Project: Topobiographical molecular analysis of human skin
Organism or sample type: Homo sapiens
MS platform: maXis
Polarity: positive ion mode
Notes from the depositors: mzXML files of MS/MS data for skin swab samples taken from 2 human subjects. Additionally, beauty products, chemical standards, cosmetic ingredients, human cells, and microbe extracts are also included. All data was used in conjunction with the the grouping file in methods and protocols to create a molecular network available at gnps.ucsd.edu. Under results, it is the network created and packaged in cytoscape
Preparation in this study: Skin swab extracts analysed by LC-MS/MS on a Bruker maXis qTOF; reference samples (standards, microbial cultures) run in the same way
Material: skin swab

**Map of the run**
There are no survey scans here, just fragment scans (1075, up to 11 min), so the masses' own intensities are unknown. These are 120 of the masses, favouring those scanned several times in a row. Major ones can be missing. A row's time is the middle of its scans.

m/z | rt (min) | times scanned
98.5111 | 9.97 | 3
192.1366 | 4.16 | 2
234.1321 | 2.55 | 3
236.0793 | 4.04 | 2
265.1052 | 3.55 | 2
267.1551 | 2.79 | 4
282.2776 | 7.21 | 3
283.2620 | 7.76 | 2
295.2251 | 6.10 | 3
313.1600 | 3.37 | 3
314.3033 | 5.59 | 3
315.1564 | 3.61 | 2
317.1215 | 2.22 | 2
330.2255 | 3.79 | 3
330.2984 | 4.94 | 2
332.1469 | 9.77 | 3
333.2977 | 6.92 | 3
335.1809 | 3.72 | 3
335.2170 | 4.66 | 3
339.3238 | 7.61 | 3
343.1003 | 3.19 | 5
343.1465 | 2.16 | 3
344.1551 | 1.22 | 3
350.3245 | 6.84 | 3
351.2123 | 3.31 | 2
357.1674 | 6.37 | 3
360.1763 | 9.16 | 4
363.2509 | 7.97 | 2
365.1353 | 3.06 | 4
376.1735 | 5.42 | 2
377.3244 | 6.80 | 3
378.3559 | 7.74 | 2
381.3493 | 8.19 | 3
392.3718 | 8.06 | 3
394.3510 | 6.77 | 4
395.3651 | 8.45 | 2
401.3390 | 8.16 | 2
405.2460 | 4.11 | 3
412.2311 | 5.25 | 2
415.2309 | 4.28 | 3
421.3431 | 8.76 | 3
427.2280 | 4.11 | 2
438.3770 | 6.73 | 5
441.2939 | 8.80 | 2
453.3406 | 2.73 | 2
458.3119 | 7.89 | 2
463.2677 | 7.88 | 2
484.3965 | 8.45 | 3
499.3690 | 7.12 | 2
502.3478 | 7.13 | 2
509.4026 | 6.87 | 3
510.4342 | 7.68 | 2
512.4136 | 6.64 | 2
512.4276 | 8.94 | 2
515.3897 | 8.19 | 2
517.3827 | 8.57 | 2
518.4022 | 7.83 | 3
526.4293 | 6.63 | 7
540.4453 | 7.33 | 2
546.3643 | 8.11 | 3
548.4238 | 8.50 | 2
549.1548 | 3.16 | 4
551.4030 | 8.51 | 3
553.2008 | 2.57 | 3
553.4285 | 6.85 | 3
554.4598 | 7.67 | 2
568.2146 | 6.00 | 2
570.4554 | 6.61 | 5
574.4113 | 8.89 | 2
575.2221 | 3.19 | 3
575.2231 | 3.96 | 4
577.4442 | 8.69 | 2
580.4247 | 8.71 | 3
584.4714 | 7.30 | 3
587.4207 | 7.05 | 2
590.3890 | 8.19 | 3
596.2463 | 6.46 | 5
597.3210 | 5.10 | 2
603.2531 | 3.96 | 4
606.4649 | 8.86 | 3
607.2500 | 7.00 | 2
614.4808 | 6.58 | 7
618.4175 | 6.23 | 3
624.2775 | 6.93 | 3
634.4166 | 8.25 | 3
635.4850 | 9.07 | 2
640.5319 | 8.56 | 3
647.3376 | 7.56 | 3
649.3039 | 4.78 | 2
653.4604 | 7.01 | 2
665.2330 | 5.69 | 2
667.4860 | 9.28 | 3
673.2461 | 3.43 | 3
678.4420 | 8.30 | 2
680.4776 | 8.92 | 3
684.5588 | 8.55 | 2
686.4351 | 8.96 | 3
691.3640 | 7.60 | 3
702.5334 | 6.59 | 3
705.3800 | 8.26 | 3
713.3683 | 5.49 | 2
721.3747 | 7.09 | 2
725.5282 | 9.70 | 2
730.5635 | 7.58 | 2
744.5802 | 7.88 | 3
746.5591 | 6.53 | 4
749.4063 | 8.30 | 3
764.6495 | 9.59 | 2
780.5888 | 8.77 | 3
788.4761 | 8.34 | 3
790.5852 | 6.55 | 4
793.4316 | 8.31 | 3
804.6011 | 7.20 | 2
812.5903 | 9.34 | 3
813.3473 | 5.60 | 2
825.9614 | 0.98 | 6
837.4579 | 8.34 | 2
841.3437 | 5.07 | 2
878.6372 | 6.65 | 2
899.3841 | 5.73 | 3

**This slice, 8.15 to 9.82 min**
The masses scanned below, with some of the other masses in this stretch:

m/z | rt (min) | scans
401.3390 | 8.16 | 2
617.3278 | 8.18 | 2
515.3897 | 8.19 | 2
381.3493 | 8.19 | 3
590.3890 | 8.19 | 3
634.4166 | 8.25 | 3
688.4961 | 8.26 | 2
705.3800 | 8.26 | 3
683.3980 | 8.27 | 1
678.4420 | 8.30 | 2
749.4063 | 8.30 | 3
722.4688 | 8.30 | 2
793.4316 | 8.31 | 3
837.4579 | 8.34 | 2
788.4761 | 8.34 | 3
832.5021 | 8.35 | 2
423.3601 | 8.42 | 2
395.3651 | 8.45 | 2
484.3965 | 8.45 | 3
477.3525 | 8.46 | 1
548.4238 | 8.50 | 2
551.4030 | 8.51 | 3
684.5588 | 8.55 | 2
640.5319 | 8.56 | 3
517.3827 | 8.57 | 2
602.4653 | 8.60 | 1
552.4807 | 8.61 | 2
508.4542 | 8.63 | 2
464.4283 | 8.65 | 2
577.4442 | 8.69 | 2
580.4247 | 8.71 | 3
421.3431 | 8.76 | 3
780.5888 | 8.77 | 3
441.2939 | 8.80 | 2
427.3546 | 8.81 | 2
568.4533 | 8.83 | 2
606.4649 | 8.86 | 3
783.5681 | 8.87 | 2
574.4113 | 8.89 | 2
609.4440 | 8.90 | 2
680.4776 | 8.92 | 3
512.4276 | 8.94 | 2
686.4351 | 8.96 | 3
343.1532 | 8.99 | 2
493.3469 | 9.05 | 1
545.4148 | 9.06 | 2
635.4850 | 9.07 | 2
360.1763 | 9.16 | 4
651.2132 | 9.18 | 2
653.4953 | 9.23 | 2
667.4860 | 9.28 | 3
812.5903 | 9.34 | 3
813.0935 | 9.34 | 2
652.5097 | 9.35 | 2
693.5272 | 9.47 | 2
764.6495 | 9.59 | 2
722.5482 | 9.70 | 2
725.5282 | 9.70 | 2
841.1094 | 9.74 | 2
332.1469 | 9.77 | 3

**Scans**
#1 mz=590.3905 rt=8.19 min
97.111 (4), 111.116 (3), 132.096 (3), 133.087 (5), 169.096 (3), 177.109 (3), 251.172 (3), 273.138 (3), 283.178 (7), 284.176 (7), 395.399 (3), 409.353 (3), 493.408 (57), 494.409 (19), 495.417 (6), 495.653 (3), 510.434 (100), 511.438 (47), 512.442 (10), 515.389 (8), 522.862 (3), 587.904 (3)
Tentative composition C27H60NO10S+.

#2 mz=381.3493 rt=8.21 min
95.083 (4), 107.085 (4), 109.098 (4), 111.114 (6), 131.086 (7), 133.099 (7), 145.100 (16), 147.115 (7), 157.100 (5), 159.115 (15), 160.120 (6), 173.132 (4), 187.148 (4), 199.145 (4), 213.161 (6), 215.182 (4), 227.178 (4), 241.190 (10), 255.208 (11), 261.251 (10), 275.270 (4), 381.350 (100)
Tentative composition C28H45+. Estimated probability 0.82.
Peak assignments:
  381.350 C28H45+ precursor
  275.270 C20H35+ (loss of C8H10)
  255.208 C19H27+ (loss of C9H18)
  227.178 C17H23+ (loss of C11H22)
  213.161 C16H21+ (loss of C12H24)
  187.148 C14H19+ (loss of C14H26)
  173.132 C13H17+
  159.115 C12H15+
  157.100 C12H13+
  147.115 C11H15+
  145.100 C11H13+
  133.099 C10H13+
  131.086 C10H11+
  111.114 C8H15+
  107.085 C8H11+
  95.083 C7H11+

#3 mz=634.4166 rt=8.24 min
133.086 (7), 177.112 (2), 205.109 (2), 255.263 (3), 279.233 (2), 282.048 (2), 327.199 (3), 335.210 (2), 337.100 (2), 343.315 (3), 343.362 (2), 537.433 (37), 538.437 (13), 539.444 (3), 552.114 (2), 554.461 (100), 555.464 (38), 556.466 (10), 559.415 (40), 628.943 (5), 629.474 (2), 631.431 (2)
C29H64NO11S+; most likely C29H60O11S as [M+NH4]+. No structure assigned.

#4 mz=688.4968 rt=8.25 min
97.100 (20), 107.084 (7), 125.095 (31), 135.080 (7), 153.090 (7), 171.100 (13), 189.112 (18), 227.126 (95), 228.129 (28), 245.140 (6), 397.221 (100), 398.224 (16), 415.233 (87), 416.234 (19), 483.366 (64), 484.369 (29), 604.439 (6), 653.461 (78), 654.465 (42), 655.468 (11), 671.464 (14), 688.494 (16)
The ion is C37H70NO10+. Estimated probability 0.96. Class: Glycerolipids.
Peak assignments:
  688.494 C37H70NO10+ precursor
  671.464 C37H67O10+ (loss of NH3)
  653.461 C37H65O9+ (loss of H2O + NH3)
  604.439 C32H62NO9+ (loss of C5H8O)
  483.366 C28H51O6+
  415.233 C21H35O8+
  227.126 C12H19O4+
  189.112 C9H17O4+
  171.100 C9H15O3+
  153.090 C9H13O2+
  135.080 C9H11O+
  125.095 C8H13O+
  107.084 C8H11+
  97.100 C7H13+

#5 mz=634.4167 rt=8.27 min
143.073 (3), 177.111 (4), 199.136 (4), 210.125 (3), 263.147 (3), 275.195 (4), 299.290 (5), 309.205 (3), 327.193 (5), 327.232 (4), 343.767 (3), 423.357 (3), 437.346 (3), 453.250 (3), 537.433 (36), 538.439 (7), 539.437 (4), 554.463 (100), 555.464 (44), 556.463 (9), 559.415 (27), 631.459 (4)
C29H64NO11S+; most likely C29H60O11S as [M+NH4]+. No structure assigned.

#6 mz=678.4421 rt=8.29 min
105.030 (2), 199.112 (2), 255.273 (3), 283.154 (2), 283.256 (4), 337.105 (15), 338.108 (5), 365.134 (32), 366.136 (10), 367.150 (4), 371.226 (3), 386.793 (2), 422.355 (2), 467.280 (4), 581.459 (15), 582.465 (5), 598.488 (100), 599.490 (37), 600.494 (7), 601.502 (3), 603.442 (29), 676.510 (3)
Tentative composition C31H68NO12S+. Another ion of the same compound would help confirm this.

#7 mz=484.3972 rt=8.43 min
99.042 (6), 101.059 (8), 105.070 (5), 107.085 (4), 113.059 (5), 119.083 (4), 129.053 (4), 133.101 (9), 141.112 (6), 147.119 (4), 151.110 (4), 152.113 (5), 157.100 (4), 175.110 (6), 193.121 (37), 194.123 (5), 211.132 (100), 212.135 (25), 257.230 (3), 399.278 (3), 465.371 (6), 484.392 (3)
Tentative composition C28H54NO5+. Estimated probability 0.69.
Peak assignments:
  484.392 C28H54NO5+ precursor
  211.132 C12H19O3+
  193.121 C12H17O2+
  175.110 C12H15O+
  151.110 C10H15O+
  133.101 C10H13+
  119.083 C9H11+
  113.059 C6H9O2+
  105.070 C8H9+
  101.059 C5H9O2+
  99.042 C5H7O2+

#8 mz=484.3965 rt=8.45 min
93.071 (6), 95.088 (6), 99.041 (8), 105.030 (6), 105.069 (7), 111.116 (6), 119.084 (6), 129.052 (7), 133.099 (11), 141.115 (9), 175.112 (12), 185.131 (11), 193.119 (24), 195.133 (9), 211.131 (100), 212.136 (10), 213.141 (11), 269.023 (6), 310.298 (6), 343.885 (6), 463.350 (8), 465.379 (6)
Tentative composition C28H54NO5+. This scan alone may not settle the call. Estimated probability 0.76.
Peak assignments:
  211.131 C12H19O3+
  193.119 C12H17O2+
  185.131 C14H17+
  175.112 C12H15O+
  133.099 C10H13+
  129.052 C6H9O3+
  119.084 C9H11+
  111.116 C8H15+
  105.069 C8H9+
  93.071 C7H9+

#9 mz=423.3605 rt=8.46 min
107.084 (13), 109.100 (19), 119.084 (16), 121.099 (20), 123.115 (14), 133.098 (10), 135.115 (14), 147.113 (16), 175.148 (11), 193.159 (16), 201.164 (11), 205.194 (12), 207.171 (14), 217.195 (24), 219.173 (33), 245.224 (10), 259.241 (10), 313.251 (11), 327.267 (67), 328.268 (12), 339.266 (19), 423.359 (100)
C30H47O+; most likely C30H46O as [M+H]+. No structure assigned. Estimated probability 0.81.
Peak assignments:
  423.359 C30H47O+ precursor
  339.266 C24H35O+ (loss of C6H12)
  327.267 C23H35O+ (loss of C7H12)
  313.251 C22H33O+ (loss of C8H14)
  259.241 C19H31+ (loss of C11H16O)
  245.224 C18H29+ (loss of C12H18O)
  219.173 C15H23O+
  217.195 C16H25+
  207.171 C14H23O+
  205.194 C15H25+
  201.164 C15H21+
  193.159 C13H21O+
  175.148 C13H19+
  135.115 C10H15+
  123.115 C9H15+
  121.099 C9H13+
  119.084 C9H11+
  109.100 C8H13+
  107.084 C8H11+

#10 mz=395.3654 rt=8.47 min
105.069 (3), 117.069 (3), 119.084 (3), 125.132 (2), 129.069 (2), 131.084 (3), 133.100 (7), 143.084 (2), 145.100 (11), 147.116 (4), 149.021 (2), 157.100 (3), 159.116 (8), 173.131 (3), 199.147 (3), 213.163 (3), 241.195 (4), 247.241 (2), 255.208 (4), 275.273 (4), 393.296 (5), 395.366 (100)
Tentative composition C29H47+. Estimated probability 0.88. Class: Steroids and steroid derivatives.
Peak assignments:
  395.366 C29H47+ precursor
  275.273 C20H35+ (loss of C9H12)
  255.208 C19H27+ (loss of C10H20)
  247.241 C18H31+ (loss of C11H16)
  241.195 C18H25+ (loss of C11H22)
  213.163 C16H21+ (loss of C13H26)
  199.147 C15H19+ (loss of C14H28)
  173.131 C13H17+
  159.116 C12H15+
  157.100 C12H13+
  147.116 C11H15+
  145.100 C11H13+
  143.084 C11H11+
  133.100 C10H13+
  131.084 C10H11+
  129.069 C10H9+
  125.132 C9H17+
  119.084 C9H11+
  117.069 C9H9+
  105.069 C8H9+
Possible structures (probability):
  Ikshusterol, CCC(CCC(C)C1CCC2C3C(O)C=C4CC(O)CCC4(C)C3CCC12C)C(C)C as [M+H-2H2O]+ (19%)
  Stigmast-4-ene-3,6-diol, CCC(CCC(C)C1CCC2C3CC(O)C4=CC(O)CCC4(C)C3CCC12C)C(C)C as [M+H-2H2O]+ (4%)
  CCC(CCC(C)C1CCC2C3C=CC4=CC=CCC4(C)C3CCC12C)C(C)C as [M+H]+ (4%)
  not listed (73%)

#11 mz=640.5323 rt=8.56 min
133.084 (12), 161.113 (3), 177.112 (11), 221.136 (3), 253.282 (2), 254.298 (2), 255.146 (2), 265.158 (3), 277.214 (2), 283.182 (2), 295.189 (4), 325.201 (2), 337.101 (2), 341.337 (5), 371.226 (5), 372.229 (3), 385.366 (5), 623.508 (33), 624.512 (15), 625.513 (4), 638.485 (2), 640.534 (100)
Tentatively CCCCCCCCCCCCCCCCCCOCCOCCOCCOCCOCCOCCOCCOCCO or a related isomer (C34H70O9, [M+NH4]+). This scan alone may not settle the call. Estimated probability 0.63.
Peak assignments:
  640.534 C34H74NO9+ precursor
  623.508 C34H71O9+ (loss of NH3)
  371.226 C16H35O9+
  341.337 C22H45O2+
  325.201 C18H29O5+
  295.189 C17H27O4+
  277.214 C18H29O2+

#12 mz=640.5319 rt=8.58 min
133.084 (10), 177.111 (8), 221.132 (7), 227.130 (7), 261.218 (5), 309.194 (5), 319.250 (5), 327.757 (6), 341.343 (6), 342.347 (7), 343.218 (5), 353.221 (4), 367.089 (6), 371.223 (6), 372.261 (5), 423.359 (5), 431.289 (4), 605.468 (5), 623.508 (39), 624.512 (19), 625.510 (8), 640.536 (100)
Tentatively CCCCCCCCCCCCCCCCCCOCCOCCOCCOCCOCCOCCOCCOCCO or a related isomer (C34H70O9, [M+NH4]+). This scan alone may not settle the call. Estimated probability 0.65.
Peak assignments:
  640.536 C34H74NO9+ precursor
  623.508 C34H71O9+ (loss of NH3)
  371.223 C16H35O9+
  341.343 C22H45O2+
  261.218 C18H29O+
  221.132 C17H17+

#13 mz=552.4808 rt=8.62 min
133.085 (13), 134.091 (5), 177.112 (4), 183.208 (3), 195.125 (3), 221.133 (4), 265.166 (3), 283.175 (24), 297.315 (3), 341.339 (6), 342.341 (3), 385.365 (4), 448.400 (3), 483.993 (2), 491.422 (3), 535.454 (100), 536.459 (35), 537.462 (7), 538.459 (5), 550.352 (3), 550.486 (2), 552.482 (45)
C30H66NO7+; most likely C30H62O7 as [M+NH4]+. No structure assigned. Estimated probability 0.87. Class: Organooxygen compounds. This scan alone may not settle the call.
Peak assignments:
  552.482 C30H66NO7+ precursor
  535.454 C30H63O7+ (loss of NH3)
  283.175 C12H27O7+
Possible structures for C30H62O7 [M+NH4]+ (probability):
  CCCCCCCCCCCCCCCCCCOCCOCCOCCOCCOCCOCCO (39%)
  not listed (61%)

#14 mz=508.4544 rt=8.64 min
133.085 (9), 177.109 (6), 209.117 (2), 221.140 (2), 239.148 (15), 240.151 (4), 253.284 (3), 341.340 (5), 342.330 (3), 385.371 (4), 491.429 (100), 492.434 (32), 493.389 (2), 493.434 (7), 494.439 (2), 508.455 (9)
Tentatively 2-[2-[2-[2-(2-octadecoxyethoxy)ethoxy]ethoxy]ethoxy]ethanol, CCCCCCCCCCCCCCCCCCOCCOCCOCCOCCOCCO or a related isomer (C28H58O6, [M+NH4]+). Estimated probability 0.50. Class: Organooxygen compounds. This scan alone may not settle the call.
Peak assignments:
  508.455 C28H62NO6+ precursor
  491.429 C28H59O6+ (loss of NH3)
  239.148 C10H23O6+
Possible structures for C28H58O6 [M+NH4]+ (probability):
  2-[2-[2-[2-(2-octadecoxyethoxy)ethoxy]ethoxy]ethoxy]ethanol, CCCCCCCCCCCCCCCCCCOCCOCCOCCOCCOCCO (36%)
  not listed (64%)

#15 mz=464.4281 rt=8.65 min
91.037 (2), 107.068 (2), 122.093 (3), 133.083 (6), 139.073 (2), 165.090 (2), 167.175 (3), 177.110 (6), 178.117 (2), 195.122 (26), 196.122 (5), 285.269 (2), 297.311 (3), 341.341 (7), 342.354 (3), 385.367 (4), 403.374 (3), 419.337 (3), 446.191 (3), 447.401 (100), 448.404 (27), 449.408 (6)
Tentatively 2-[2-[2-(2-octadecoxyethoxy)ethoxy]ethoxy]ethanol, CCCCCCCCCCCCCCCCCCOCCOCCOCCOCCO or a related isomer (C26H54O5, [M+NH4]+). Estimated probability 0.60.
Peak assignments:
  447.401 C26H55O5+ (loss of NH3)
  195.122 C8H19O5+

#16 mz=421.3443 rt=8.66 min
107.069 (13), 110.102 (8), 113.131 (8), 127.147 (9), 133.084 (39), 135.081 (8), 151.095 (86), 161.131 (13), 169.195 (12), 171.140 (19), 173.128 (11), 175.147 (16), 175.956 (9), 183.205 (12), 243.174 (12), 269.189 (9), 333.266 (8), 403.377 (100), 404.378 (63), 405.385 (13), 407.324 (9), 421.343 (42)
Tentative composition C30H45O+. This scan alone may not settle the call. Some main peaks are unassigned, so the spectrum may be mixed.

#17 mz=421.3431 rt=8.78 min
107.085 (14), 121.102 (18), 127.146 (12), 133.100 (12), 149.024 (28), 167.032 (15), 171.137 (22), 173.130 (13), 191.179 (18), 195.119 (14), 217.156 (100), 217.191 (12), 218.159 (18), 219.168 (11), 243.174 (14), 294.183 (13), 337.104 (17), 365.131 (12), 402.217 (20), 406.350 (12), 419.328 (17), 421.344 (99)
Tentative composition C30H45O+. This scan alone may not settle the call.

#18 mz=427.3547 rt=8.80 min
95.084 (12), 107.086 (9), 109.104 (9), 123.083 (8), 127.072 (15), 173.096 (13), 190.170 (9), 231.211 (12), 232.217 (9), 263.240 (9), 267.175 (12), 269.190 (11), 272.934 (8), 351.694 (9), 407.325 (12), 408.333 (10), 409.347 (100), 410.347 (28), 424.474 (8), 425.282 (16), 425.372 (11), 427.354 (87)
Tentative composition C29H47O2+. This scan alone may not settle the call. Estimated probability 0.83.
Peak assignments:
  427.354 C29H47O2+ precursor
  409.347 C29H45O+ (loss of H2O)
  269.190 C19H25O+ (loss of C10H22O)
  231.211 C17H27+ (loss of C12H20O2)
  173.096 C12H13O+
  107.086 C8H11+
  95.084 C7H11+

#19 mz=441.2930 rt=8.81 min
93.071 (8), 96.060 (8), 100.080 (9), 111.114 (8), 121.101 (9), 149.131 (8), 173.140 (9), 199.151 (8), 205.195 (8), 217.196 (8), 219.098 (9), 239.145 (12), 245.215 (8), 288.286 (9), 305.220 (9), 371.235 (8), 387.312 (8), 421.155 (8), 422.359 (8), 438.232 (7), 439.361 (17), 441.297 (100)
Tentative composition C26H42NaO4+. Another ion of the same compound would help confirm this.

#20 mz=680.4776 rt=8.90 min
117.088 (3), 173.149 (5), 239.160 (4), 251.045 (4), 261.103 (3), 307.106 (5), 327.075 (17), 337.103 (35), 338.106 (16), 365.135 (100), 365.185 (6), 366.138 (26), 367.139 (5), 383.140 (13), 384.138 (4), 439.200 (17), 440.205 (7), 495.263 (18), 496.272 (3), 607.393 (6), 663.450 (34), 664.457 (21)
Tentative composition C42H67NO4P+. This spectrum alone may not be enough to confirm it.

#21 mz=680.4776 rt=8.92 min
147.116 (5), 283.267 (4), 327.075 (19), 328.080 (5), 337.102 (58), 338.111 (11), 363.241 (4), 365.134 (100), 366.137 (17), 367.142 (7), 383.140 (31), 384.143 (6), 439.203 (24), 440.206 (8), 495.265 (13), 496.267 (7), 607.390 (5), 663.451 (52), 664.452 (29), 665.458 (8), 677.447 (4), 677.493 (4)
Tentative composition C42H67NO4P+. This spectrum alone may not be enough to confirm it.

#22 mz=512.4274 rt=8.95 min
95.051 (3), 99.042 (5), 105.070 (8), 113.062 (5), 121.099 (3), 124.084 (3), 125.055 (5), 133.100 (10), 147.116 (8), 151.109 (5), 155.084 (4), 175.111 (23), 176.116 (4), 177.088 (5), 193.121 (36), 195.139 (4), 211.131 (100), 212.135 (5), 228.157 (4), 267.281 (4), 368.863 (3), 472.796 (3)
Tentative composition C30H58NO5+. Estimated probability 0.55.
Peak assignments:
  228.157 C12H22NO3+
  211.131 C12H19O3+
  193.121 C12H17O2+
  177.088 C11H13O2+
  175.111 C12H15O+
  151.109 C10H15O+
  147.116 C11H15+
  133.100 C10H13+
  105.070 C8H9+
  99.042 C5H7O2+

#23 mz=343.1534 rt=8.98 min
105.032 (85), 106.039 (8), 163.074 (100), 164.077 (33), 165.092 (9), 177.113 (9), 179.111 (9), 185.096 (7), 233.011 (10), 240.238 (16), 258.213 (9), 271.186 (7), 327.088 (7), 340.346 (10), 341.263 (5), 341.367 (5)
[M+H]+ of C20H22O5, probably Di(propylene glycol) dibenzoate, CC(COCC(C)OC(=O)c1ccccc1)OC(=O)c1ccccc1. This scan alone may not settle the call. Estimated probability 0.74.
Peak assignments:
  185.096 C13H13O+ (loss of C7H10O4)
  165.092 C10H13O2+ (loss of C10H10O3)
  163.074 C10H11O2+ (loss of C10H12O3)
  105.032 C7H5O+ benzoyl
Possible structures for C20H22O5 [M+H]+ (probability):
  Di(propylene glycol) dibenzoate, CC(COCC(C)OC(=O)c1ccccc1)OC(=O)c1ccccc1 (74%)
  not listed (26%)

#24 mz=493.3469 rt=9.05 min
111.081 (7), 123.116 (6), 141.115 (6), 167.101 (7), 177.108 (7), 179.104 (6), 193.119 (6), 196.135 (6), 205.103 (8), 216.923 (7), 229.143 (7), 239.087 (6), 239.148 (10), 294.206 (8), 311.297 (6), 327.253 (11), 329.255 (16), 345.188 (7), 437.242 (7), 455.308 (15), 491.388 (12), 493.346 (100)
Tentative composition C27H50NaO6+. Another ion of the same compound would help confirm this.

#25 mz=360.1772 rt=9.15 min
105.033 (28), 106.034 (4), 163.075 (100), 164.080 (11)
Likely Di(propylene glycol) dibenzoate, CC(COCC(C)OC(=O)c1ccccc1)OC(=O)c1ccccc1 or a close isomer (C20H22O5, [M+NH4]+). Estimated probability 0.83. Class: Benzene and substituted derivatives.
Peak assignments:
  163.075 C10H11O2+ (loss of C10H15NO3)
  105.033 C7H5O+
Possible structures for C20H22O5 [M+NH4]+ (probability):
  Di(propylene glycol) dibenzoate, CC(COCC(C)OC(=O)c1ccccc1)OC(=O)c1ccccc1 (34%)
  2-(2-benzoyloxypropoxy)propyl benzoate, CC(COC(=O)c1ccccc1)OCC(C)OC(=O)c1ccccc1 (14%)
  2-(1-benzoyloxypropan-2-yloxy)propyl benzoate, CC(COC(=O)c1ccccc1)OC(C)COC(=O)c1ccccc1 (6%)
  3-(3-benzoyloxypropoxy)propyl benzoate, O=C(OCCCOCCCOC(=O)c1ccccc1)c1ccccc1 (4%)
  not listed (42%)

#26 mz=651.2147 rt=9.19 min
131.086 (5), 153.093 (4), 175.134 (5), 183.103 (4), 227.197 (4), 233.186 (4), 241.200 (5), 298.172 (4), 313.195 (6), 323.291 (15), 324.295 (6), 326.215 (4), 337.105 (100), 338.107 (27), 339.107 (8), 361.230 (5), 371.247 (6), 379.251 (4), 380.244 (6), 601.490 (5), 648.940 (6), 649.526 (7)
Tentative composition C36H36NaO10+. This scan alone may not settle the call. Estimated probability 0.82.
Peak assignments:
  131.086 C10H11+

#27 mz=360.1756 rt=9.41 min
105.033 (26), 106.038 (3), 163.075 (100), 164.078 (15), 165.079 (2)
Likely Di(propylene glycol) dibenzoate, CC(COCC(C)OC(=O)c1ccccc1)OC(=O)c1ccccc1 or a close isomer (C20H22O5, [M+NH4]+). Estimated probability 0.83. Class: Benzene and substituted derivatives.
Peak assignments:
  163.075 C10H11O2+ (loss of C10H15NO3)
  105.033 C7H5O+
Possible structures for C20H22O5 [M+NH4]+ (probability):
  Di(propylene glycol) dibenzoate, CC(COCC(C)OC(=O)c1ccccc1)OC(=O)c1ccccc1 (34%)
  2-(2-benzoyloxypropoxy)propyl benzoate, CC(COC(=O)c1ccccc1)OCC(C)OC(=O)c1ccccc1 (14%)
  2-(1-benzoyloxypropan-2-yloxy)propyl benzoate, CC(COC(=O)c1ccccc1)OC(C)COC(=O)c1ccccc1 (6%)
  3-(3-benzoyloxypropoxy)propyl benzoate, O=C(OCCCOCCCOC(=O)c1ccccc1)c1ccccc1 (4%)
  not listed (42%)

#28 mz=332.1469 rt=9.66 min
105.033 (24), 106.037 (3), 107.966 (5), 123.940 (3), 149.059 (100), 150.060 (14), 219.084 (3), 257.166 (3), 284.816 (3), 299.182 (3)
Likely Diethylene glycol dibenzoate, O=C(OCCOCCOC(=O)c1ccccc1)c1ccccc1 or a close isomer (C18H18O5, [M+NH4]+). Estimated probability 0.88. Class: Benzene and substituted derivatives.
Peak assignments:
  149.059 C9H9O2+ (loss of C9H13NO3)
  105.033 C7H5O+
Possible structures for C18H18O5 [M+NH4]+ (probability):
  Diethylene glycol dibenzoate, O=C(OCCOCCOC(=O)c1ccccc1)c1ccccc1 (48%)
  not listed (52%)

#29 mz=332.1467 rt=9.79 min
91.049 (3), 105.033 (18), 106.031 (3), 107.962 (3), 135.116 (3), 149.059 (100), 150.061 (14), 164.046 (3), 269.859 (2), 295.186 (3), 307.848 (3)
Likely Diethylene glycol dibenzoate, O=C(OCCOCCOC(=O)c1ccccc1)c1ccccc1 or a close isomer (C18H18O5, [M+NH4]+). Estimated probability 0.88. Class: Benzene and substituted derivatives.
Peak assignments:
  149.059 C9H9O2+ (loss of C9H13NO3)
  105.033 C7H5O+
Possible structures for C18H18O5 [M+NH4]+ (probability):
  Diethylene glycol dibenzoate, O=C(OCCOCCOC(=O)c1ccccc1)c1ccccc1 (48%)
  not listed (52%)

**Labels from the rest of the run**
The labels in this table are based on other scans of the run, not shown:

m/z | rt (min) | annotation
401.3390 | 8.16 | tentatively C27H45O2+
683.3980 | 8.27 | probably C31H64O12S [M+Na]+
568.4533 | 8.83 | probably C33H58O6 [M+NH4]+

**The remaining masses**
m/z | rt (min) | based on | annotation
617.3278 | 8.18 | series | probably a PEG-type polymer or detergent, in a series 44.026 Da apart in neutral mass
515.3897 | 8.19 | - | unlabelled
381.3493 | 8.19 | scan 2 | tentatively C28H45+
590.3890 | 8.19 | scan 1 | tentatively C27H60NO10S+, in a PEG-type series, so probably a contaminant
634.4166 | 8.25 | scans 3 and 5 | probably C29H60O11S [M+NH4]+, in a PEG-type series, so probably a contaminant
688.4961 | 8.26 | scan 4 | C37H70NO10+
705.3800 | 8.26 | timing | probably [M+2Na-H]+ of the molecule that gives 683.3980 (C31H64O12S)
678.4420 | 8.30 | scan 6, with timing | probably [M+NH4]+ of the molecule that gives 683.3980 (C31H64O12S)
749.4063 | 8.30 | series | probably a PEG-type polymer or detergent, in a series 44.026 Da apart in neutral mass
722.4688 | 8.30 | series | probably a PEG-type polymer or detergent, in a series 44.026 Da apart in neutral mass
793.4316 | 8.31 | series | probably a PEG-type polymer or detergent, in a series 44.026 Da apart in neutral mass
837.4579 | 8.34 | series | probably a PEG-type polymer or detergent, in a series 44.026 Da apart in neutral mass
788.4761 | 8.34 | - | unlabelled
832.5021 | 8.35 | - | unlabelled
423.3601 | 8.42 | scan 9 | probably C30H46O [M+H]+
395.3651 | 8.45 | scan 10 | tentatively C29H47+
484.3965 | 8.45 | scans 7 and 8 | tentatively C28H54NO5+
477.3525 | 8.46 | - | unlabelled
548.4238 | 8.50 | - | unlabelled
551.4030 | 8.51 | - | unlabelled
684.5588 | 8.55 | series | probably a PEG-type polymer or detergent, in a series 44.026 Da apart in neutral mass
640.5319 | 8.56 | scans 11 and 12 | tentatively CCCCCCCCCCCCCCCCCCOCCOCCOCCOCCOCCOCCOCCOCCO or an isomer, C34H70O9 [M+NH4]+, usually a lab contaminant
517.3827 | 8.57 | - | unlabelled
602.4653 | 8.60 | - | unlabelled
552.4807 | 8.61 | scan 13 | probably C30H62O7 [M+NH4]+, in a PEG-type series, so probably a contaminant
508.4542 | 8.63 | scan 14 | tentatively 2-[2-[2-[2-(2-octadecoxyethoxy)ethoxy]ethoxy]ethoxy]ethanol or an isomer, C28H58O6 [M+NH4]+, usually a lab contaminant
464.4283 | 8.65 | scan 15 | tentatively 2-[2-[2-(2-octadecoxyethoxy)ethoxy]ethoxy]ethanol or an isomer, C26H54O5 [M+NH4]+, usually a lab contaminant
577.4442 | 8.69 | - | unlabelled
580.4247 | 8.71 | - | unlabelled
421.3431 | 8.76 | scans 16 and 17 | tentatively C30H45O+ (the spectrum may be mixed)
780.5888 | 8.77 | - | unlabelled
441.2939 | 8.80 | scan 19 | tentatively C26H42NaO4+
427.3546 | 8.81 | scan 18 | tentatively C29H47O2+
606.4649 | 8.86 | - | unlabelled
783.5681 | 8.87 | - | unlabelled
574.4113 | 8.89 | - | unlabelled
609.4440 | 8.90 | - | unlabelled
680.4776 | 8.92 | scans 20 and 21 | tentatively C42H67NO4P+
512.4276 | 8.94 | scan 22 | tentatively C30H58NO5+
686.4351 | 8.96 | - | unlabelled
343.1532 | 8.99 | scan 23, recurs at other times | likely Di(propylene glycol) dibenzoate, C20H22O5 [M+H]+, usually a lab contaminant (perhaps background, or a peak's tail)
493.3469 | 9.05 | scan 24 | tentatively C27H50NaO6+
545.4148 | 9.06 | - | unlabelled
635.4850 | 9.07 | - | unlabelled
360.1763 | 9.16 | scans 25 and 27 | likely Di(propylene glycol) dibenzoate or an isomer, C20H22O5 [M+NH4]+, usually a lab contaminant
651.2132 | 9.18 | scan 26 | tentatively C36H36NaO10+
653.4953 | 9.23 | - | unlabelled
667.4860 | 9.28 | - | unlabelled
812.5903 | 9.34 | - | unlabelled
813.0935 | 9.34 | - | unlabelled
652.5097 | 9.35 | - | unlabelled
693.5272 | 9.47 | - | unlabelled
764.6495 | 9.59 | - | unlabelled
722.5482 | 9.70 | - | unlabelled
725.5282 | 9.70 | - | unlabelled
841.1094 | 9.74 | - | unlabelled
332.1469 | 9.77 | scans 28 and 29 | likely Diethylene glycol dibenzoate or an isomer, C18H18O5 [M+NH4]+, usually a lab contaminant

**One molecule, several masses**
- At 8.27 min, 3 masses probably come from one molecule, C31H64O12S: 683.3980 [M+Na]+, 678.4420 [M+NH4]+ and 705.3800 [M+2Na-H]+.